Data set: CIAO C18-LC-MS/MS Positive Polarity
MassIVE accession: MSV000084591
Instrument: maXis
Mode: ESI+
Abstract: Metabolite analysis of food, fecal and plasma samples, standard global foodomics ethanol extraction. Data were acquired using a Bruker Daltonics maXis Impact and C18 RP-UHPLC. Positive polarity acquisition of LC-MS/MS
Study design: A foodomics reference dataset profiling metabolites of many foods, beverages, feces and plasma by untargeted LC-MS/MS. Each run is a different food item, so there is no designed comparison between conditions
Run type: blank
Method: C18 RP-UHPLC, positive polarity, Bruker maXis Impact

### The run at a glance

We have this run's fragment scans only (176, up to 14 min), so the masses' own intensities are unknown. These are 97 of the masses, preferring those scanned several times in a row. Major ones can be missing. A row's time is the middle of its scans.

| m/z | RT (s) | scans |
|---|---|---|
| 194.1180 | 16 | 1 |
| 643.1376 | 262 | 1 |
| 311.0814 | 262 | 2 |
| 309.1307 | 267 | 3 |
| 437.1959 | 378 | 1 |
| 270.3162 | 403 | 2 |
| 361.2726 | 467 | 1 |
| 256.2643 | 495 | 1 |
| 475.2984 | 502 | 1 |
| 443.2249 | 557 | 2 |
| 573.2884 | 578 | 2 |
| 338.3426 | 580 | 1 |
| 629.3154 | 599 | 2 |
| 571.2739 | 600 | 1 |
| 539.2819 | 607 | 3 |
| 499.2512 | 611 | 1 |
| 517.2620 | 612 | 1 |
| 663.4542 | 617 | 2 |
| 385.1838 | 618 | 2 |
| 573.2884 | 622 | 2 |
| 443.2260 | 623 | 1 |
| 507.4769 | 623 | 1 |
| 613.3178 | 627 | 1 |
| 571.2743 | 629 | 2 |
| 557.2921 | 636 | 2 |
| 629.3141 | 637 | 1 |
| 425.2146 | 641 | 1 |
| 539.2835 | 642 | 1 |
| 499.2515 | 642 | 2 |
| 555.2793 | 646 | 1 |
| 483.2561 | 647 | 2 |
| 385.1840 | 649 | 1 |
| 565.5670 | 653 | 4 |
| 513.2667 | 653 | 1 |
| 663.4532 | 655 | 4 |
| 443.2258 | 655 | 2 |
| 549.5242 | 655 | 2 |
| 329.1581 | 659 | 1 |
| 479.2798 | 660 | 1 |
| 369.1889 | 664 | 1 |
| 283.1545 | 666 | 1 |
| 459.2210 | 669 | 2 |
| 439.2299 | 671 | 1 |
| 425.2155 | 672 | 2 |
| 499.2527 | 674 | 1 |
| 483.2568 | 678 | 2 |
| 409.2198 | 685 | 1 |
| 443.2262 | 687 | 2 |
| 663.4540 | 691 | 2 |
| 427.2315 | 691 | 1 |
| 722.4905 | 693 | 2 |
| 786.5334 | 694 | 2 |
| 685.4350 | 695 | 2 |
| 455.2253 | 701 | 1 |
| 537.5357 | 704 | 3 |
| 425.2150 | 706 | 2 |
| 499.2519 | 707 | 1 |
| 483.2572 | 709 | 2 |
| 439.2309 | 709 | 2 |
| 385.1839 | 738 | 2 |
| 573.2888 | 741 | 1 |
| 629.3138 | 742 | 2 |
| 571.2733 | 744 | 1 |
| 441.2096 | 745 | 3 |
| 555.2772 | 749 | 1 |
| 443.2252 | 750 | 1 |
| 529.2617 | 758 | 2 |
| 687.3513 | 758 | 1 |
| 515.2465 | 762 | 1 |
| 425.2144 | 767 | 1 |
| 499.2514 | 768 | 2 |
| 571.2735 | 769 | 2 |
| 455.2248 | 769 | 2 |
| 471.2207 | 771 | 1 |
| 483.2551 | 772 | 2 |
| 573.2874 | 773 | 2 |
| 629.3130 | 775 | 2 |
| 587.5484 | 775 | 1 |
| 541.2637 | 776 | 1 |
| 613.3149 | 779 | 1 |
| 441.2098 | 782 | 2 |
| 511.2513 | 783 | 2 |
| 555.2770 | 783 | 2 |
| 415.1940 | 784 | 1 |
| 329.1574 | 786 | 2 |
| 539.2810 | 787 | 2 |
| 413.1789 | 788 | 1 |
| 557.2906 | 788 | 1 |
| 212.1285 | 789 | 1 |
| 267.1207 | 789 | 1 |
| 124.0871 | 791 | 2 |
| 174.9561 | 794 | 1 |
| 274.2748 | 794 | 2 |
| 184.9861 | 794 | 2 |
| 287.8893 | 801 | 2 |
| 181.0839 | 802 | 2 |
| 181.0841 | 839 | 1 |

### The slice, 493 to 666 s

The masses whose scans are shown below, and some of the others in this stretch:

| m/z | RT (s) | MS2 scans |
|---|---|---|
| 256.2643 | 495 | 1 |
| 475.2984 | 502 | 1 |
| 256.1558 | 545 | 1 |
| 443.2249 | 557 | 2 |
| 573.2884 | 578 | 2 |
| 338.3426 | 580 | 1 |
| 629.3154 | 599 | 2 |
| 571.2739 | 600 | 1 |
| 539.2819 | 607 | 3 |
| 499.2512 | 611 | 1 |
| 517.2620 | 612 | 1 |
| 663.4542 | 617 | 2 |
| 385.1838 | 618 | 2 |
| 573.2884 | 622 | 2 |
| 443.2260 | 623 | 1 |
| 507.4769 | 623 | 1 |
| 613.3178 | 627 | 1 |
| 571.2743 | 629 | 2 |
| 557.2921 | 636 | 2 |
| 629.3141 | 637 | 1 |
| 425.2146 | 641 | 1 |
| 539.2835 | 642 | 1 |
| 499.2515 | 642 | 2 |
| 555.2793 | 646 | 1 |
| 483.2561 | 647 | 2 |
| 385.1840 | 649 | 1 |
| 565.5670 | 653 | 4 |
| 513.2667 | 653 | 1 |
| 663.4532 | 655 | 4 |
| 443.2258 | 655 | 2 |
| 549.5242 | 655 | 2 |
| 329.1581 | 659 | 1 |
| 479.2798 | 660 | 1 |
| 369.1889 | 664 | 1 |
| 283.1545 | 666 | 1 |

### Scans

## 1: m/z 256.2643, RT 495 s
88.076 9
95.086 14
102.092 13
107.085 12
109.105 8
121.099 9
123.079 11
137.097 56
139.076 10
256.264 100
Composition C16H34NO+; not identified further.

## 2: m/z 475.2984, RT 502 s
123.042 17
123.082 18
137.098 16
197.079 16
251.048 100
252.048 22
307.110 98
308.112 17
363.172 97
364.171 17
Best ion formula, uncertain: C28H44O4P+.

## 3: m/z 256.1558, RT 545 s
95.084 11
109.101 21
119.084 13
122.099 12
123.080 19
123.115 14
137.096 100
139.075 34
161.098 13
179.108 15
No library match. Candidate ion formulas, none certain: C13H22NO4+ 0.57. Under C13H22NO4+: assigned ions: 139.075 C8H11O2+, 119.084 C9H11+, 109.101 C8H13+.

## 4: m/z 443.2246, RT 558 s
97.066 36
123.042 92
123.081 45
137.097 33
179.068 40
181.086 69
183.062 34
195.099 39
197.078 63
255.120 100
Best ion formula, uncertain: C20H36NaO9+. A better scan would help confirm this.

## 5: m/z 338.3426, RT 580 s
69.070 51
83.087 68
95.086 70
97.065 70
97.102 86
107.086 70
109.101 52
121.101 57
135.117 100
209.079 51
C22H44NO+; most likely C22H43NO as [M+H]+. No structure assigned. Class: Fatty Acyls.
Annotated peaks:
  69.070 = C5H9+
  95.086 = C7H11+
  97.065 = C6H9O+
  97.102 = C7H13+
  107.086 = C8H11+
  109.101 = C8H13+
  135.117 = C10H15+

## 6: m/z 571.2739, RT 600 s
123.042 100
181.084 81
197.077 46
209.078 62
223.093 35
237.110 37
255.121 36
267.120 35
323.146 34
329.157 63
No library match. Formula: undetermined.

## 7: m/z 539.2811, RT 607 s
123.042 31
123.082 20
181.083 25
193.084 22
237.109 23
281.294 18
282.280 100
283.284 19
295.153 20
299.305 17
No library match. Formula: undetermined.

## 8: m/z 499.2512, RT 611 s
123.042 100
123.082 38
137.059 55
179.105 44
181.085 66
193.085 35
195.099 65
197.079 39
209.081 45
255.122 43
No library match. Formula: undetermined.

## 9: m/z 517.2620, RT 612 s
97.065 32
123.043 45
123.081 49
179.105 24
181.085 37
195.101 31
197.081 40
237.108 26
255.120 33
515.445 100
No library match. Formula: undetermined.

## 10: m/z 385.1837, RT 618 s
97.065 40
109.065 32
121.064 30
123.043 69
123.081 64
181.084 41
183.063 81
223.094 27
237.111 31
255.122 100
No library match. Candidate ion formulas, none certain: C17H30NaO8+ 0.18. Low-mass fragments fit 109.065 C7H9O+.

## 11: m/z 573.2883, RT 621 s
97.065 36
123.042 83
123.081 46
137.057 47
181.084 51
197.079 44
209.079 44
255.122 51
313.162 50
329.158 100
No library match. Candidate ion formulas, none certain: C26H46NaO12+ 0.14. Low-mass fragments fit 97.065 C6H9O+.

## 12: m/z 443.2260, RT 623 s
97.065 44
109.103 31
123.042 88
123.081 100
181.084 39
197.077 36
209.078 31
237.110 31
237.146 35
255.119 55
C20H36NaO9+; most likely C20H36O9 as [M+Na]+. No structure assigned.
Annotated peaks:
  97.065 = C6H9O+
  237.146 = C12H22NaO3+

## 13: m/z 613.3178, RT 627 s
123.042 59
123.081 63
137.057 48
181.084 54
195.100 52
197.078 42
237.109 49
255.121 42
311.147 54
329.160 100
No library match. Formula: undetermined.

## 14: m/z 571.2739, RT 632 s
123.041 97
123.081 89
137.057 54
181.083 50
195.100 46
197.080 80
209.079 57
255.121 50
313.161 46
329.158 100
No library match. Candidate ion formulas, none certain: C26H44NaO12+ 0.08.

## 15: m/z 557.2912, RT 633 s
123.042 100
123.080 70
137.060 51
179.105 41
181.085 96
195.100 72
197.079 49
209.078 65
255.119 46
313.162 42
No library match. Candidate ion formulas, none certain: C26H46NaO11+ 0.10.

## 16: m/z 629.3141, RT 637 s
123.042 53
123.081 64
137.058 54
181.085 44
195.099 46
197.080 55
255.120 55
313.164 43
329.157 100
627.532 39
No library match. Candidate ion formulas, none certain: C29H50NaO13+ 0.12.

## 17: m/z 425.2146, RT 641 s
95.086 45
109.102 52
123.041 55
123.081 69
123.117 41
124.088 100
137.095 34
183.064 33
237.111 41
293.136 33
Best ion formula, uncertain: C20H34NaO8+. This spectrum alone may not be enough to confirm it.
Annotated peaks:
  95.086 = C7H11+
  109.102 = C8H13+
  123.117 = C9H15+
  293.136 = C14H22NaO5+

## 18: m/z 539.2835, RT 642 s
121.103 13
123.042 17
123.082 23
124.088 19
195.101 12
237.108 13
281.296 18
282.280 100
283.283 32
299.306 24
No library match. Formula: undetermined.

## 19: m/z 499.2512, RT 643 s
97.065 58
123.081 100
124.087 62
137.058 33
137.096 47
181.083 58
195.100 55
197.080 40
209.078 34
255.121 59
Best ion formula, uncertain: C23H40NaO10+.
Annotated peaks:
  97.065 = C6H9O+

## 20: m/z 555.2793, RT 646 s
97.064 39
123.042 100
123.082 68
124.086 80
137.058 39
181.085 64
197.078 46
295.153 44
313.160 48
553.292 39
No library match. Formula: undetermined.

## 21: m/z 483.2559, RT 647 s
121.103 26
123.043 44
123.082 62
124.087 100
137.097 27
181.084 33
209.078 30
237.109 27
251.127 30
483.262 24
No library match. Formula: undetermined.

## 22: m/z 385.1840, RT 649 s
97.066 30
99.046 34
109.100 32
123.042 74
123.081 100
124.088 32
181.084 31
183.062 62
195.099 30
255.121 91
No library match. Candidate ion formulas, none certain: C17H30NaO8+ 0.15. Low-mass fragments fit 109.100 C8H13+, 97.066 C6H9O+.

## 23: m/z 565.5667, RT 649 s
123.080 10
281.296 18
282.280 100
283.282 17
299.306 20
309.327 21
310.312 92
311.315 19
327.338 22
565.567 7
[M+H]+ of C36H72N2O2; a weak lead is N-[2-(hexadecanoylamino)ethyl]octadecanamide, CCCCCCCCCCCCCCCCCC(=O)NCCNC(=O)CCCCCCCCCCCCCCC or something close to it.
Annotated peaks:
  281.296 = C18H37N2+
  282.280 = C18H36NO+
  299.306 = C18H39N2O+
  309.327 = C20H41N2+
  310.312 = C20H40NO+
  327.338 = C20H43N2O+
  565.567 = C36H73N2O2+ precursor

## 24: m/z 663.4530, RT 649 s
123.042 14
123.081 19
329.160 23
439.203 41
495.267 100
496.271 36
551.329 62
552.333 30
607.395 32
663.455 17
[M+H]+ of C42H63O4P; best candidate, uncertain: Tris(2,4-di-tert-butylphenyl)phosphate, CC(C)(C)c1ccc(OP(=O)(Oc2ccc(C(C)(C)C)cc2C(C)(C)C)Oc2ccc(C(C)(C)C)cc2C(C)(C)C)c(C(C)(C)C)c1.
Annotated peaks:
  439.203 = C26H32O4P+
  495.267 = C30H40O4P+
  551.329 = C34H48O4P+
  607.395 = C38H56O4P+
  663.455 = C42H64O4P+ precursor
Ranked candidates for C42H63O4P [M+H]+:
  0.55 Tris(2,4-di-tert-butylphenyl)phosphate, CC(C)(C)c1ccc(OP(=O)(Oc2ccc(C(C)(C)C)cc2C(C)(C)C)Oc2ccc(C(C)(C)C)cc2C(C)(C)C)c(C(C)(C)C)c1
  0.04 tris(3,4-ditert-butylphenyl) phosphate, CC(C)(C)c1ccc(OP(=O)(Oc2ccc(C(C)(C)C)c(C(C)(C)C)c2)Oc2ccc(C(C)(C)C)c(C(C)(C)C)c2)cc1C(C)(C)C
  0.04 tris(3,5-ditert-butylphenyl) phosphate, CC(C)(C)c1cc(OP(=O)(Oc2cc(C(C)(C)C)cc(C(C)(C)C)c2)Oc2cc(C(C)(C)C)cc(C(C)(C)C)c2)cc(C(C)(C)C)c1
  0.03 tris(2,6-ditert-butylphenyl) phosphate, CC(C)(C)c1cccc(C(C)(C)C)c1OP(=O)(Oc1c(C(C)(C)C)cccc1C(C)(C)C)Oc1c(C(C)(C)C)cccc1C(C)(C)C
  0.03 tris(2,5-ditert-butylphenyl) phosphate, CC(C)(C)c1ccc(C(C)(C)C)c(OP(=O)(Oc2cc(C(C)(C)C)ccc2C(C)(C)C)Oc2cc(C(C)(C)C)ccc2C(C)(C)C)c1
  0.31 something else

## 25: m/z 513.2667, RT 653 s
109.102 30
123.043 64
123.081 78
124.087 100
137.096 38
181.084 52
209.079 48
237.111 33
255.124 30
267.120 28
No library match. Candidate ion formulas, none certain: C24H42NaO10+ 0.17. Low-mass fragments fit 109.102 C8H13+.

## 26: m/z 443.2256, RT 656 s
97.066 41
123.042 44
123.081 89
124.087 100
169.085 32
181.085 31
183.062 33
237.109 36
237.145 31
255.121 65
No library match. Candidate ion formulas, none certain: C20H36NaO9+ 0.14. Low-mass fragments fit 97.066 C6H9O+.

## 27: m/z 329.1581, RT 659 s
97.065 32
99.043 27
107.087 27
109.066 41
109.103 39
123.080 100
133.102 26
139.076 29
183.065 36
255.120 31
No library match. Formula: undetermined. Low-mass fragments fit 133.102 C10H13+, 109.066 C7H9O+.

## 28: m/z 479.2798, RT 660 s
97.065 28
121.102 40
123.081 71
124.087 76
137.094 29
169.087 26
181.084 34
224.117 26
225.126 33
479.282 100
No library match. Formula: undetermined.

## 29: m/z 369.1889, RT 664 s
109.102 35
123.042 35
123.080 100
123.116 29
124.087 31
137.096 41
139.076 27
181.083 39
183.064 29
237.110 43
Best ion formula, uncertain: C19H29O7+. This spectrum alone may not be enough to confirm it.
Annotated peaks:
  109.102 = C8H13+
  123.116 = C9H15+
  139.076 = C8H11O2+

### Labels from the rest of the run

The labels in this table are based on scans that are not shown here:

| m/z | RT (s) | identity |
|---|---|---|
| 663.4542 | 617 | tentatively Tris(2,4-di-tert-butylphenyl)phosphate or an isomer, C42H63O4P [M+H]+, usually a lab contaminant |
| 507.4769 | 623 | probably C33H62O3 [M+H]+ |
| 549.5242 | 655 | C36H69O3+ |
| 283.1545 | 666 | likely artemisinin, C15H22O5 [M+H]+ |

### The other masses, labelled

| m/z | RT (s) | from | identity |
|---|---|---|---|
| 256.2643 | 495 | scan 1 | probably C16H34NO+ |
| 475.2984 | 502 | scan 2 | tentatively C28H44O4P+ |
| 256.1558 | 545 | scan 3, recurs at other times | no label (perhaps background, or a peak's tail) |
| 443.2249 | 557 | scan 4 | tentatively C20H36NaO9+ |
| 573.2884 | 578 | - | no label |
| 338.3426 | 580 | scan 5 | probably C22H43NO [M+H]+ |
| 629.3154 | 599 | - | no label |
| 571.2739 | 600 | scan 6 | no label |
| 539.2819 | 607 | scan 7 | no label |
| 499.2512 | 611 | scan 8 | no label |
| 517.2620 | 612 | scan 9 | no label |
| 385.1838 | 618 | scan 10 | no label |
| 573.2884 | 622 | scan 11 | no label |
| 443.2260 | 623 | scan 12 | probably C20H36O9 [M+Na]+ |
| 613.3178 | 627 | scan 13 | no label |
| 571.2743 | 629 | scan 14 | no label |
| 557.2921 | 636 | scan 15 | no label |
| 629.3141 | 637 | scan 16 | no label |
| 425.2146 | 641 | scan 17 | tentatively C20H34NaO8+ |
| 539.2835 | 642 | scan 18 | no label |
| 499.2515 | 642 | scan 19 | tentatively C23H40NaO10+ |
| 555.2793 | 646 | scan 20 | no label |
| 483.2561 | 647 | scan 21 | no label |
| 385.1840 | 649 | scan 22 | no label |
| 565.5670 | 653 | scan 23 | tentatively N-[2-(hexadecanoylamino)ethyl]octadecanamide or an isomer, C36H72N2O2 [M+H]+, usually a lab contaminant |
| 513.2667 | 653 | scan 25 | no label |
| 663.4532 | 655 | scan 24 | tentatively Tris(2,4-di-tert-butylphenyl)phosphate, C42H63O4P [M+H]+, usually a lab contaminant |
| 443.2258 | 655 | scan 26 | no label |
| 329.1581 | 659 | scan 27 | no label |
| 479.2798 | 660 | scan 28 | no label |
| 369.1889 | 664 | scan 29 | tentatively C19H29O7+ |